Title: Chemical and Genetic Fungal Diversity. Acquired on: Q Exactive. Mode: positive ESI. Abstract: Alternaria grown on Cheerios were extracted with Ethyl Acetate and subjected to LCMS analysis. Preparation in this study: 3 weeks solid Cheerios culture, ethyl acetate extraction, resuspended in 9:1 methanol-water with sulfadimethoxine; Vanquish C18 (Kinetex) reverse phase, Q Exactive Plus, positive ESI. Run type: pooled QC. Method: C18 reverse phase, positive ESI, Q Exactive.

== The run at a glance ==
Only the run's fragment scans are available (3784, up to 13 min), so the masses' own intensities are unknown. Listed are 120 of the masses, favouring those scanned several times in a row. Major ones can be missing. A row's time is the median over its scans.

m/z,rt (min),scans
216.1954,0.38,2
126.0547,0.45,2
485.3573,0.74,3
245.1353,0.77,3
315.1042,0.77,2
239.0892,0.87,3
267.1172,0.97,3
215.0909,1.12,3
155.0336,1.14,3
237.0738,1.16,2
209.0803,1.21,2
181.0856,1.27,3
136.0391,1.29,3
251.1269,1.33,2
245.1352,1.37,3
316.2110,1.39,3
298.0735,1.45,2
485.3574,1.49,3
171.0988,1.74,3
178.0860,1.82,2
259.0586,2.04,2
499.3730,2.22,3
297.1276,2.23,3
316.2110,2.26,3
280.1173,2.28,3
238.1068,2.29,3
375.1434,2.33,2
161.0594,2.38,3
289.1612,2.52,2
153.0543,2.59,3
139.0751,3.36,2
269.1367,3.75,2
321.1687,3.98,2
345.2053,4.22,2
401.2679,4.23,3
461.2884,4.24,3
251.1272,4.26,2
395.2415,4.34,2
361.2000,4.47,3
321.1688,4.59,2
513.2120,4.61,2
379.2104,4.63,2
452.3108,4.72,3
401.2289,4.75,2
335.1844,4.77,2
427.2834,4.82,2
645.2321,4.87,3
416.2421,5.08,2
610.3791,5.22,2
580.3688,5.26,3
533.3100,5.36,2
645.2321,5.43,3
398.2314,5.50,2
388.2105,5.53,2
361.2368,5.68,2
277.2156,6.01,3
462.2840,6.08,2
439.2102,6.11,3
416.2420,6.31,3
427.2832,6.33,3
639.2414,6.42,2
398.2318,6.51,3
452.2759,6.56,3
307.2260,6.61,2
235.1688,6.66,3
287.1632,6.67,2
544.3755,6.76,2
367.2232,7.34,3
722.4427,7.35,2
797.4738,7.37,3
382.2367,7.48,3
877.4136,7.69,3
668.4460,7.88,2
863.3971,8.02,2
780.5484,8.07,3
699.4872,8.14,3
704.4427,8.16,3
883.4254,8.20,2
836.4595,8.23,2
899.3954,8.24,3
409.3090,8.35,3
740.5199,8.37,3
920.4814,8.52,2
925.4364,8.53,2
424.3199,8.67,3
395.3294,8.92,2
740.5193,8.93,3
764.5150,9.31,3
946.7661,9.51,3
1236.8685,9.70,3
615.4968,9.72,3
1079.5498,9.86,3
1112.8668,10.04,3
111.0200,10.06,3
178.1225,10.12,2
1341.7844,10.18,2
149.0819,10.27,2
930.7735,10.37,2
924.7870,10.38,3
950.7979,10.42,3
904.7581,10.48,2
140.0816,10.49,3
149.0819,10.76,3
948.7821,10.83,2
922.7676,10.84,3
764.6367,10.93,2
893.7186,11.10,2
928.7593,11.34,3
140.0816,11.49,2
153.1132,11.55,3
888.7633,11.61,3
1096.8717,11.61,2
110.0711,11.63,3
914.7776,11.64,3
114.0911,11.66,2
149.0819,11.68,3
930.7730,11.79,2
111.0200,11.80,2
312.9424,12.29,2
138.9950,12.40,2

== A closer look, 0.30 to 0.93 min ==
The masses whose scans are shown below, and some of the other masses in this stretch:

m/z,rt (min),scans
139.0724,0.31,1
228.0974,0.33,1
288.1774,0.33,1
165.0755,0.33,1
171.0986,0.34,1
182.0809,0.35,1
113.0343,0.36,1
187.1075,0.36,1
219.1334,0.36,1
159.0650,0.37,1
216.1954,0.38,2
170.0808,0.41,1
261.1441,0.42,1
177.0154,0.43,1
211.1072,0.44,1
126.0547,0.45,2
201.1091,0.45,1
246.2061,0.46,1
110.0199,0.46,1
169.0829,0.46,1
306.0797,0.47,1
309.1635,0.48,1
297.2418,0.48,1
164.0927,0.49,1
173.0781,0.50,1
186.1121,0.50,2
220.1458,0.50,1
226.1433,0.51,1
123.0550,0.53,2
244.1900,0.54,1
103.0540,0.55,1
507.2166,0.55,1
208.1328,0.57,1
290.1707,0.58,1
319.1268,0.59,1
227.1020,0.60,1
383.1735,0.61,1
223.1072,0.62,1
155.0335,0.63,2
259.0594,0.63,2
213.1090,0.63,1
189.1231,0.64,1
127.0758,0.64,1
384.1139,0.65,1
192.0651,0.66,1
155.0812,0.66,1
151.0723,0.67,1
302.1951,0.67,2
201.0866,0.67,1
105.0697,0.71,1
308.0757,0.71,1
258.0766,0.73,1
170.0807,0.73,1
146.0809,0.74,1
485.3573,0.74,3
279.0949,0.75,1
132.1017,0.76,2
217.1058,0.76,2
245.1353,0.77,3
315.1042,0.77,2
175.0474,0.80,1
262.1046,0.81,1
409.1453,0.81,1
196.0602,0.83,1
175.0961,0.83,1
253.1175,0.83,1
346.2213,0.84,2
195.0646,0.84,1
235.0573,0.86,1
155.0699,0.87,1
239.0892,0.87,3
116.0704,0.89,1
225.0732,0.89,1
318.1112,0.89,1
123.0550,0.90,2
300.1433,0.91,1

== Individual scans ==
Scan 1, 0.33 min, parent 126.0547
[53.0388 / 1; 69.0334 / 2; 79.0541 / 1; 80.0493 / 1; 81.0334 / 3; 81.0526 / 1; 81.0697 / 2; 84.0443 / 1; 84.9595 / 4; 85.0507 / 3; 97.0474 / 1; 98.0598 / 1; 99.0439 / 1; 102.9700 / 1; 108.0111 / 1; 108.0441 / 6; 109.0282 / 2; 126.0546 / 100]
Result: Ion C6H8NO2+, likely [M+H]+ of C6H7NO2; structure open.
Fragment ions: 53.0388 = C4H5+; 69.0334 = C4H5O+; 80.0493 = C5H6N+; 81.0334 = C5H5O+; 84.0443 = C4H6NO+; 98.0598 = C5H8NO+; 99.0439 = C5H7O2+; 108.0441 = C6H6NO+; 109.0282 = C6H5O2+; 126.0546 = C6H8NO2+ precursor

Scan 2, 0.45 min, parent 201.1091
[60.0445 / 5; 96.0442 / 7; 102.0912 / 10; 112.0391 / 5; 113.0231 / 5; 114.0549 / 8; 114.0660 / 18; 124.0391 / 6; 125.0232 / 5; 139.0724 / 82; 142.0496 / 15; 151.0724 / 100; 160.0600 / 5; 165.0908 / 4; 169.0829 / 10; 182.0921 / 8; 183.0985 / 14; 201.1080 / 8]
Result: Ion C6H13N6O2+, likely [M+H]+ of C6H12N6O2; structure open. A better scan would help confirm this.
Structure candidates for C6H12N6O2 [M+H]+, most likely first: COCNc1nc(N)nc(NCO)n1 (17%); other (83%)
Fragment ions: 60.0445 = C2H6NO+; 114.0660 = C4H8N3O+; 183.0985 = C6H11N6O+; 201.1080 = C6H13N6O2+ precursor

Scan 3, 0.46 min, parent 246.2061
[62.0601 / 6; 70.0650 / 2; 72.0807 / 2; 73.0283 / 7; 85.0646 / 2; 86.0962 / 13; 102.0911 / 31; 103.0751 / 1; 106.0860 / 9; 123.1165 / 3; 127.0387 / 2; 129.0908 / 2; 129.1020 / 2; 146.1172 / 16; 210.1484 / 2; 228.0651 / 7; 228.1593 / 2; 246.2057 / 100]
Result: Best ion formula, uncertain: C13H28NO3+.
Structure candidates for C13H27NO3 [M+H]+, most likely first: CC1(C)CC(O)CC(C)(C)N1CCOCCO (in silico) (7%); CC(C)(O)CON1C(C)(C)CC(O)CC1(C)C (4%); other (89%)
Fragment ions: 62.0601 = C2H8NO+; 70.0650 = C4H8N+; 72.0807 = C4H10N+; 73.0283 = C3H5O2+; 85.0646 = C5H9O+; 86.0962 = C5H12N+; 102.0911 = C5H12NO+; 103.0751 = C5H11O2+; 106.0860 = C4H12NO2+; 123.1165 = C9H15+; 129.0908 = C7H13O2+; 146.1172 = C7H16NO2+; 246.2057 = C13H28NO3+ precursor

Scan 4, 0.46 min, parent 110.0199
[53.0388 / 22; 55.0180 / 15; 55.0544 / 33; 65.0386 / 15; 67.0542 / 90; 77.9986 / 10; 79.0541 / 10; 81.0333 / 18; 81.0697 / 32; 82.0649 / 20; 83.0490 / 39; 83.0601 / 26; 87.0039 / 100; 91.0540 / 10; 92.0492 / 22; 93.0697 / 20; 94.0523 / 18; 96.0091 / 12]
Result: Fragments with one fitting formula: 65.0386 C5H5+, 55.0180 C3H3O+. No confident formula. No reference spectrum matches.

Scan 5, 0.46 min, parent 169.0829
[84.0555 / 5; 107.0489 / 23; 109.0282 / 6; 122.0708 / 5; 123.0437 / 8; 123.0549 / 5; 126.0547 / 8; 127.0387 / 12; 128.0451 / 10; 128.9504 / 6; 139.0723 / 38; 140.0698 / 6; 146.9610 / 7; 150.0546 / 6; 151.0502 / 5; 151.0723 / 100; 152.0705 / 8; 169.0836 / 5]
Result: Best ion formula, uncertain: C5H9N6O+. Another ion of the same compound would help confirm this.
Fragment ions: 84.0555 = C3H6N3+; 169.0836 = C5H9N6O+ precursor

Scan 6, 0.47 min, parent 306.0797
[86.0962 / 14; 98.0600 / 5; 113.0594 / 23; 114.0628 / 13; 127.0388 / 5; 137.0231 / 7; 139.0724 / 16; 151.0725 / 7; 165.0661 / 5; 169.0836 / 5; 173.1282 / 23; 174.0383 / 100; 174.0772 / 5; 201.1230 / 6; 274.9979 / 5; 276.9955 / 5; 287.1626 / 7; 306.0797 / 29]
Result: [M+Na]+ of C10H13N5O5; a weak lead is Guanosine, Nc1nc2c(ncn2C2OC(CO)C(O)C2O)c(=O)[nH]1 or something close to it. A better scan would help confirm this.
Structure candidates for C10H13N5O5 [M+Na]+, most likely first: Guanosine, Nc1nc2c(ncn2C2OC(CO)C(O)C2O)c(=O)[nH]1 (31%); other (69%)
Fragment ions: 98.0600 = C5H8NO+; 113.0594 = C6H9O2+; 127.0388 = C6H7O3+; 137.0231 = C7H5O3+; 151.0725 = C7H12NaO2+; 165.0661 = C8H9N2O2+; 174.0383 = C5H5N5NaO+; 174.0772 = C8H8N5+; 306.0797 = C10H13N5NaO5+ precursor

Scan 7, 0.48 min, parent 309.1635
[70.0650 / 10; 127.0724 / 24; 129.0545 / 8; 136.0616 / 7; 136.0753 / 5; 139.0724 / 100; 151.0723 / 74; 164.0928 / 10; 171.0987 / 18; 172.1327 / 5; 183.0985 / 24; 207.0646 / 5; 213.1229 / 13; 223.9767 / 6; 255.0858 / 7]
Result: Fragments with one fitting formula: 172.1327 C9H18NO2+, 136.0753 C8H10NO+, 129.0545 C6H9O3+, 70.0650 C4H8N+. No confident formula. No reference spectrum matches.

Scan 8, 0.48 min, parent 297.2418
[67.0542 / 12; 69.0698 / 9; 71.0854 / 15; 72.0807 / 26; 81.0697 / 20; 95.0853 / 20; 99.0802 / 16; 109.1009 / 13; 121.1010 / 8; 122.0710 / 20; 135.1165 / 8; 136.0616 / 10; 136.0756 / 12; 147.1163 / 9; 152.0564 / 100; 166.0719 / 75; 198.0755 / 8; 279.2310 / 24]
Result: The ion is C18H33O3+. Some main peaks are unassigned, so the spectrum may be mixed.

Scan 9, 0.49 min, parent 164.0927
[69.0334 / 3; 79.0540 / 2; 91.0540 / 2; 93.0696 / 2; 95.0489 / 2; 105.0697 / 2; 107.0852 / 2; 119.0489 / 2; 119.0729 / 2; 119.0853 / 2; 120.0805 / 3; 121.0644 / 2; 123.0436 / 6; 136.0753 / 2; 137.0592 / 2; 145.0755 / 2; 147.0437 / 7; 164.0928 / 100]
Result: Fragments with one fitting formula: 136.0753 C8H10NO+, 121.0644 C8H9O+, 120.0805 C8H10N+, 119.0853 C9H11+, 107.0852 C8H11+, 105.0697 C8H9+, 95.0489 C6H7O+, 93.0696 C7H9+, 91.0540 C7H7+. No confident formula. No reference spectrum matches.

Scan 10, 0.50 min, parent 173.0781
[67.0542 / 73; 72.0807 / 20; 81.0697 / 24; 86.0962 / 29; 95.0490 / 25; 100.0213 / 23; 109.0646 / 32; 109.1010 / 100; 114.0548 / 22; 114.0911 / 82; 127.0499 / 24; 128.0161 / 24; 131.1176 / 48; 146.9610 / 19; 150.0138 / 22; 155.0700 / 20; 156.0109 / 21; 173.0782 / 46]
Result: Fragments with one fitting formula: 127.0499 C5H7N2O2+, 114.0548 C5H8NO2+. No confident formula. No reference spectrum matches.

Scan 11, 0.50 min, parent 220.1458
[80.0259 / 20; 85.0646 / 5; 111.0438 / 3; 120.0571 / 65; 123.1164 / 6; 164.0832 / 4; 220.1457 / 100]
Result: Ion C11H23ClNO+, likely [M+H]+ of C11H22ClNO; structure open. Class: Piperidines.
Structure candidates for C11H22ClNO [M+H]+, most likely first: CC1(C)CC(O)CC(C)(C)N1CCCl (in silico) (18%); other (82%)
Fragment ions: 80.0259 = C2H7ClN+; 85.0646 = C5H9O+; 120.0571 = C5H11ClN+; 123.1164 = C9H15+; 164.0832 = C7H15ClNO+; 220.1457 = C11H23ClNO+ precursor

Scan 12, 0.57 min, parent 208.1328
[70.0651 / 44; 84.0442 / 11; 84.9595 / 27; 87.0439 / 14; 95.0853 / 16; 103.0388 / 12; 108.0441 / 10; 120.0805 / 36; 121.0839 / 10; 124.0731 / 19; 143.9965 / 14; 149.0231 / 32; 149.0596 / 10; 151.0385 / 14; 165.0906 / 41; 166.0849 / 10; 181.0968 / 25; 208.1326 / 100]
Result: The ion is C12H18NO2+.
Fragment ions: 70.0651 = C4H8N+; 84.0442 = C4H6NO+; 87.0439 = C4H7O2+; 95.0853 = C7H11+; 108.0441 = C6H6NO+; 120.0805 = C8H10N+; 149.0596 = C9H9O2+; 165.0906 = C10H13O2+; 166.0849 = C9H12NO2+; 208.1326 = C12H18NO2+ precursor

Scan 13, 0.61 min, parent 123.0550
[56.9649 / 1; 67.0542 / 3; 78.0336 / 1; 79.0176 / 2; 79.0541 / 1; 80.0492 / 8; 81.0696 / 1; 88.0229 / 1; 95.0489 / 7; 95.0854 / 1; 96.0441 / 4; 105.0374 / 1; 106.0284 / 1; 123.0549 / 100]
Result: The ion is C6H7N2O+.
Fragment ions: 67.0542 = C5H7+; 78.0336 = C5H4N+; 79.0176 = C5H3O+; 80.0492 = C5H6N+; 96.0441 = C5H6NO+; 106.0284 = C6H4NO+; 123.0549 = C6H7N2O+ precursor

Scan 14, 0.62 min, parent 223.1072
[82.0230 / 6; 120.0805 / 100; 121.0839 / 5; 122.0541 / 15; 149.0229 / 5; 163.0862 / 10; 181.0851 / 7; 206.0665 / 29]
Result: Ion C11H15N2O3+, likely [M+H]+ of C11H14N2O3; structure open.
Fragment ions: 120.0805 = C8H10N+; 149.0229 = C8H5O3+; 163.0862 = C9H11N2O+; 181.0851 = C10H13O3+

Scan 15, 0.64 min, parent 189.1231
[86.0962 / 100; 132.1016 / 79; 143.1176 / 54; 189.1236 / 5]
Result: Ion C8H17N2O3+, likely [M+H]+ of C8H16N2O3; structure open. Class: Carboxylic acids and derivatives.
Structure candidates for C8H16N2O3 [M+H]+, most likely first: Gly-Ile, CCC(C)C(NC(=O)CN)C(=O)O (15%); Gly-Leu, CC(C)CC(NC(=O)CN)C(=O)O (12%); other (73%)
Fragment ions: 86.0962 = C5H12N+; 132.1016 = C6H14NO2+; 143.1176 = C7H15N2O+; 189.1236 = C8H17N2O3+ precursor

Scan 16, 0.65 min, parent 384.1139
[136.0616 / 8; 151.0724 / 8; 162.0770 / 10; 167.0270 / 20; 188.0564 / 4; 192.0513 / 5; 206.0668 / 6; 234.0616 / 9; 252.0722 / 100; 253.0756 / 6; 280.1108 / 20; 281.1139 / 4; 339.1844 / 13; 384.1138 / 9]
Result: [M+H]+ of C14H17N5O8. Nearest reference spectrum S-N6-succinyladenosine, O1C(CO)C(O)C(O)C1n1cnc2c(NC(CC(=O)O)C(=O)O)ncnc21; the fit is partial, so an isomer is as likely.
Fragment ions: 136.0616 = C5H6N5+; 162.0770 = C7H8N5+; 188.0564 = C8H6N5O+; 192.0513 = C7H6N5O2+; 206.0668 = C8H8N5O2+; 234.0616 = C9H8N5O3+; 252.0722 = C9H10N5O4+; 384.1138 = C14H18N5O8+ precursor

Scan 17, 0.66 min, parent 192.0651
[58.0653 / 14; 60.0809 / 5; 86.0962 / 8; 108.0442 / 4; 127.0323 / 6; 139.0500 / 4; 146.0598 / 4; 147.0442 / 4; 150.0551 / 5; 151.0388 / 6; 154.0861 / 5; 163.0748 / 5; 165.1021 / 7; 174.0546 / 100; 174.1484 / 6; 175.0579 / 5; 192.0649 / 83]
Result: Ion C10H10NO3+, likely [M+H]+ of C10H9NO3; structure open.
Fragment ions: 108.0442 = C6H6NO+; 146.0598 = C9H8NO+; 147.0442 = C9H7O2+; 150.0551 = C8H8NO2+; 151.0388 = C8H7O3+; 174.0546 = C10H8NO2+; 192.0649 = C10H10NO3+ precursor

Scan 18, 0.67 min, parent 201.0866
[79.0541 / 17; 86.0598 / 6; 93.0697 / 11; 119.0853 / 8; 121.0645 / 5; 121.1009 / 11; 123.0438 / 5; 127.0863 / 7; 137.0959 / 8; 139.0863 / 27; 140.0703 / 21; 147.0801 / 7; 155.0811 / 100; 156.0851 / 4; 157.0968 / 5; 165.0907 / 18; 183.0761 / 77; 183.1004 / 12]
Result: Ion C8H13N2O4+, likely [M+H]+ of C8H12N2O4; structure open.
Fragment ions: 79.0541 = C6H7+; 86.0598 = C4H8NO+; 93.0697 = C7H9+; 123.0438 = C7H7O2+; 127.0863 = C6H11N2O+; 139.0863 = C7H11N2O+; 140.0703 = C7H10NO2+; 155.0811 = C7H11N2O2+; 157.0968 = C7H13N2O2+; 183.0761 = C8H11N2O3+

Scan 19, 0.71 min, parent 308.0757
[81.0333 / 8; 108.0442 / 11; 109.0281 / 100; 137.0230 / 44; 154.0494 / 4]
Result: The ion is C14H14NO7+.
Fragment ions: 81.0333 = C5H5O+; 108.0442 = C6H6NO+; 109.0281 = C6H5O2+; 137.0230 = C7H5O3+; 154.0494 = C7H8NO3+

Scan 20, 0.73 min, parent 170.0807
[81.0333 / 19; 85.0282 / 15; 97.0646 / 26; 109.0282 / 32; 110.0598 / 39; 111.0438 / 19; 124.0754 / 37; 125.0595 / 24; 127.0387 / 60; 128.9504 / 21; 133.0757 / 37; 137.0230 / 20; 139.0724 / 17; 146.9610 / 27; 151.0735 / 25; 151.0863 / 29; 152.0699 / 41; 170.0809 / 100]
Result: The ion is C8H12NO3+.
Fragment ions: 81.0333 = C5H5O+; 85.0282 = C4H5O2+; 97.0646 = C6H9O+; 109.0282 = C6H5O2+; 110.0598 = C6H8NO+; 111.0438 = C6H7O2+; 124.0754 = C7H10NO+; 125.0595 = C7H9O2+; 127.0387 = C6H7O3+; 152.0699 = C8H10NO2+; 170.0809 = C8H12NO3+ precursor

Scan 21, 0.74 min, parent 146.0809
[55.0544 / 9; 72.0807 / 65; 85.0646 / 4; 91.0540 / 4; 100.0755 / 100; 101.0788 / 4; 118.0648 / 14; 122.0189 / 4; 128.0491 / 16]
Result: Ion C6H12NO3+, likely [M+H]+ of C6H11NO3; structure open.
Structure candidates for C6H11NO3 [M+H]+, most likely first: 2-formamido-3-methylbutanoic acid, CC(C)C(NC=O)C(=O)O (48%); other (52%)
Fragment ions: 55.0544 = C4H7+; 72.0807 = C4H10N+; 85.0646 = C5H9O+; 100.0755 = C5H10NO+

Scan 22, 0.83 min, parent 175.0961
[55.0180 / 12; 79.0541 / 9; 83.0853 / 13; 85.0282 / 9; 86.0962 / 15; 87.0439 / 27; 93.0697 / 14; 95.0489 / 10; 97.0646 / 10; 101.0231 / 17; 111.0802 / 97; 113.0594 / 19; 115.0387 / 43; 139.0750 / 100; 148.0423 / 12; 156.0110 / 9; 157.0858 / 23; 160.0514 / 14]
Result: The ion is best explained as C8H15O4+.
Fragment ions: 55.0180 = C3H3O+; 79.0541 = C6H7+; 83.0853 = C6H11+; 85.0282 = C4H5O2+; 87.0439 = C4H7O2+; 93.0697 = C7H9+; 95.0489 = C6H7O+; 97.0646 = C6H9O+; 101.0231 = C4H5O3+; 111.0802 = C7H11O+; 113.0594 = C6H9O2+; 115.0387 = C5H7O3+; 139.0750 = C8H11O2+; 157.0858 = C8H13O3+

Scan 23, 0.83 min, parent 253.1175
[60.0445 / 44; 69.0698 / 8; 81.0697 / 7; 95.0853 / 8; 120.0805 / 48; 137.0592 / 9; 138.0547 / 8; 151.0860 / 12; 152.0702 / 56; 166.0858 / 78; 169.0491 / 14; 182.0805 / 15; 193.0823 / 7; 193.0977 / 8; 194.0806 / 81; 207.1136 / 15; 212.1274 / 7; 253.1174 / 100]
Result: Ion C12H17N2O4+, likely [M+H]+ of C12H16N2O4; structure open.
Fragment ions: 60.0445 = C2H6NO+; 69.0698 = C5H9+; 81.0697 = C6H9+; 95.0853 = C7H11+; 120.0805 = C8H10N+; 137.0592 = C8H9O2+; 138.0547 = C7H8NO2+; 151.0860 = C8H11N2O+; 152.0702 = C8H10NO2+; 166.0858 = C9H12NO2+; 169.0491 = C8H9O4+; 182.0805 = C9H12NO3+; 193.0977 = C10H13N2O2+; 194.0806 = C10H12NO3+; 253.1174 = C12H17N2O4+ precursor

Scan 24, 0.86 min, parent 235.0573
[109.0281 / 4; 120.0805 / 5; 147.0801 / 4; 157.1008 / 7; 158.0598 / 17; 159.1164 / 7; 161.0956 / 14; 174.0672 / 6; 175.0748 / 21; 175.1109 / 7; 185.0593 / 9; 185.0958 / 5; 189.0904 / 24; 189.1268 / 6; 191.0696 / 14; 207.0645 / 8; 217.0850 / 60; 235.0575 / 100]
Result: Best ion formula, uncertain: C10H12NaO5+. Another ion of the same compound would help confirm this.

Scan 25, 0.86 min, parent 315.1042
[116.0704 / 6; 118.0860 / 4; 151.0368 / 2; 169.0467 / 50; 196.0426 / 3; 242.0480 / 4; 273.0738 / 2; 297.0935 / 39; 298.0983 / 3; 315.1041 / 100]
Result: The ion is C12H20NaO8+.
Fragment ions: 151.0368 = C6H8NaO3+; 169.0467 = C6H10NaO4+; 297.0935 = C12H18NaO7+; 315.1041 = C12H20NaO8+ precursor

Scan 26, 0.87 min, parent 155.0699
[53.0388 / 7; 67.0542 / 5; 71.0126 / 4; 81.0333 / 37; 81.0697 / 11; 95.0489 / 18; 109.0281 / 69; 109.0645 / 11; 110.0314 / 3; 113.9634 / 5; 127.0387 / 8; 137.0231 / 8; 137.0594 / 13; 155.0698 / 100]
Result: The ion is C8H11O3+.
Fragment ions: 53.0388 = C4H5+; 67.0542 = C5H7+; 71.0126 = C3H3O2+; 81.0333 = C5H5O+; 81.0697 = C6H9+; 95.0489 = C6H7O+; 109.0281 = C6H5O2+; 109.0645 = C7H9O+; 127.0387 = C6H7O3+; 137.0594 = C8H9O2+; 155.0698 = C8H11O3+ precursor

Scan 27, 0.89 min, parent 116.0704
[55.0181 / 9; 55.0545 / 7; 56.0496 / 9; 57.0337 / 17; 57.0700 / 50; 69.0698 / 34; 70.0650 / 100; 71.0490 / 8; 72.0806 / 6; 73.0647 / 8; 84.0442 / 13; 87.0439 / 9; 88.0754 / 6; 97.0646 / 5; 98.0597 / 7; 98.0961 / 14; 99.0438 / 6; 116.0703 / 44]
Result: The ion is C5H10NO2+.
Fragment ions: 55.0181 = C3H3O+; 55.0545 = C4H7+; 56.0496 = C3H6N+; 57.0337 = C3H5O+; 57.0700 = C4H9+; 70.0650 = C4H8N+; 71.0490 = C4H7O+; 72.0806 = C4H10N+; 73.0647 = C4H9O+; 84.0442 = C4H6NO+; 87.0439 = C4H7O2+; 88.0754 = C4H10NO+; 98.0597 = C5H8NO+; 99.0438 = C5H7O2+; 116.0703 = C5H10NO2+ precursor

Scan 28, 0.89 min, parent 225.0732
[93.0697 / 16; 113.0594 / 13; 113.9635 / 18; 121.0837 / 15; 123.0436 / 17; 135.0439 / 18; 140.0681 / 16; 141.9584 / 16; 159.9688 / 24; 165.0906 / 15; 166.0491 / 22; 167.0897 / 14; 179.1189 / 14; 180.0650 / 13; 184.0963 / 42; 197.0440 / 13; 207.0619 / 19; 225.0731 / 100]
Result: Mass differences fit H2O to 207.0619. Fragments with one fitting formula: 113.0594 C6H9O2+, 93.0697 C7H9+. No confident formula. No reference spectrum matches.

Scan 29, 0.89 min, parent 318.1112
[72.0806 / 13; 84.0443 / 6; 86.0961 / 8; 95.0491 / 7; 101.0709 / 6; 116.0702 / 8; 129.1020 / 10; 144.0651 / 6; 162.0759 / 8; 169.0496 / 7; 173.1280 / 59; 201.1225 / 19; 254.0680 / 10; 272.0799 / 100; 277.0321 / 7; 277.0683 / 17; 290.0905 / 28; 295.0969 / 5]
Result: Fragments with one fitting formula: 173.1280 C8H17N2O2+, 162.0759 C6H12NO4+, 144.0651 C6H10NO3+, 129.1020 C6H13N2O+, 116.0702 C5H10NO2+, 101.0709 C4H9N2O+, 95.0491 C6H7O+, 86.0961 C5H12N+, 84.0443 C4H6NO+, 72.0806 C4H10N+. No confident formula. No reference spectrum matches.

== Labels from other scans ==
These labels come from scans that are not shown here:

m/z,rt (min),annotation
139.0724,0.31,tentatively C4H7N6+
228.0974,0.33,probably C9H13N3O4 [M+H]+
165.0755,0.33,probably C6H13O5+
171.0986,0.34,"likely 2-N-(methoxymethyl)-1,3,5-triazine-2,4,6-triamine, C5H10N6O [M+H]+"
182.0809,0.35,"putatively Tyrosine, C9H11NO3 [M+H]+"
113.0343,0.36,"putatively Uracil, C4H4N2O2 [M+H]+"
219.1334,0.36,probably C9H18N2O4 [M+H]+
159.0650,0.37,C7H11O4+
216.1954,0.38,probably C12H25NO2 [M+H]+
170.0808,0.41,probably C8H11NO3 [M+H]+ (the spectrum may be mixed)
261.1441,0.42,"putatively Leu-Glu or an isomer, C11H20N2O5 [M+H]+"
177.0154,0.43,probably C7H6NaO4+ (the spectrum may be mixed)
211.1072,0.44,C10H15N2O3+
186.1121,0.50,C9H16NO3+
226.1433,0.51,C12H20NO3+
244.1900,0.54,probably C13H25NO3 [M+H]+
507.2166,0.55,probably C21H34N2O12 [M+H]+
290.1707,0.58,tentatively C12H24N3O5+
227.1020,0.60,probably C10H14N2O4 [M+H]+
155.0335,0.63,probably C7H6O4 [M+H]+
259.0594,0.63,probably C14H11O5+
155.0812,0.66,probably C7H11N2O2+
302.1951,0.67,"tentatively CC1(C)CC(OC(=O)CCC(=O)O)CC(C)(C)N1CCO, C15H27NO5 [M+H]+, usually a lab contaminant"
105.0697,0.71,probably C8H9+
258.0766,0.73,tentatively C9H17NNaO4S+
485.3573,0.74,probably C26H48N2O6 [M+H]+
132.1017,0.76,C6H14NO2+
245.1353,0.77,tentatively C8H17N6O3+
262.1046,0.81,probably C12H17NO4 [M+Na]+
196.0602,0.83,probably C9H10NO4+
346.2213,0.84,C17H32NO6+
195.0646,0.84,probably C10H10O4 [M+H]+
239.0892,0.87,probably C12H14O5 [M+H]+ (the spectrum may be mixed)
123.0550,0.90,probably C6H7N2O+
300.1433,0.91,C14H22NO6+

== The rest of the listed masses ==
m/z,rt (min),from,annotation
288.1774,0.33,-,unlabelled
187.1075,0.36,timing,probably [M+NH4]+ of the molecule that gives 170.0808 (C8H11NO3)
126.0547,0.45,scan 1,probably C6H7NO2 [M+H]+
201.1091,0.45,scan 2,probably C6H12N6O2 [M+H]+
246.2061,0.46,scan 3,tentatively C13H28NO3+
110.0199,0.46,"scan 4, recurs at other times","unlabelled (perhaps background, or a peak's tail)"
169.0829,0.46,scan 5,tentatively C5H9N6O+
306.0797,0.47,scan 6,"tentatively Guanosine or an isomer, C10H13N5O5 [M+Na]+"
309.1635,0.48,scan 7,unlabelled
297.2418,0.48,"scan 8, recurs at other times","probably C18H33O3+ (the spectrum may be mixed) (perhaps background, or a peak's tail)"
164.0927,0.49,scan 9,unlabelled
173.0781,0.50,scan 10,unlabelled
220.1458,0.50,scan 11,probably C11H22ClNO [M+H]+
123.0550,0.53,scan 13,C6H7N2O+
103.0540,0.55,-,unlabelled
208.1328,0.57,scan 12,C12H18NO2+
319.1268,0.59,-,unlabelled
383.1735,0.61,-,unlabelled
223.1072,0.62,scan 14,probably C11H14N2O3 [M+H]+
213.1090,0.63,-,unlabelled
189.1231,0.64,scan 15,probably C8H16N2O3 [M+H]+
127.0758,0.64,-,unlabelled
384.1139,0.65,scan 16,"tentatively S-N6-succinyladenosine or an isomer, C14H17N5O8 [M+H]+"
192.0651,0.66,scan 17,probably C10H9NO3 [M+H]+
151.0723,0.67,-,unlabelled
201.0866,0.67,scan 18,probably C8H12N2O4 [M+H]+
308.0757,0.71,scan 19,C14H14NO7+
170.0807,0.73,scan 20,C8H12NO3+
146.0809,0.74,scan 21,probably C6H11NO3 [M+H]+
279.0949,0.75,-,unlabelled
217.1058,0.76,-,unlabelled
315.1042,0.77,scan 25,C12H20NaO8+
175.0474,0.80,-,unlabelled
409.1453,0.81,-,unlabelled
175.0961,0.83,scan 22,C8H15O4+
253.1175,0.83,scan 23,probably C12H16N2O4 [M+H]+
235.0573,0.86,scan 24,tentatively C10H12NaO5+
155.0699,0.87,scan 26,C8H11O3+
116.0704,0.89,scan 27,C5H10NO2+
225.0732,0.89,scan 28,unlabelled
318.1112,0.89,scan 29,unlabelled

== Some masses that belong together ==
- At 0.41 min, 2 masses probably come from one molecule, C8H11NO3: 170.0808 [M+H]+ and 187.1075 [M+NH4]+.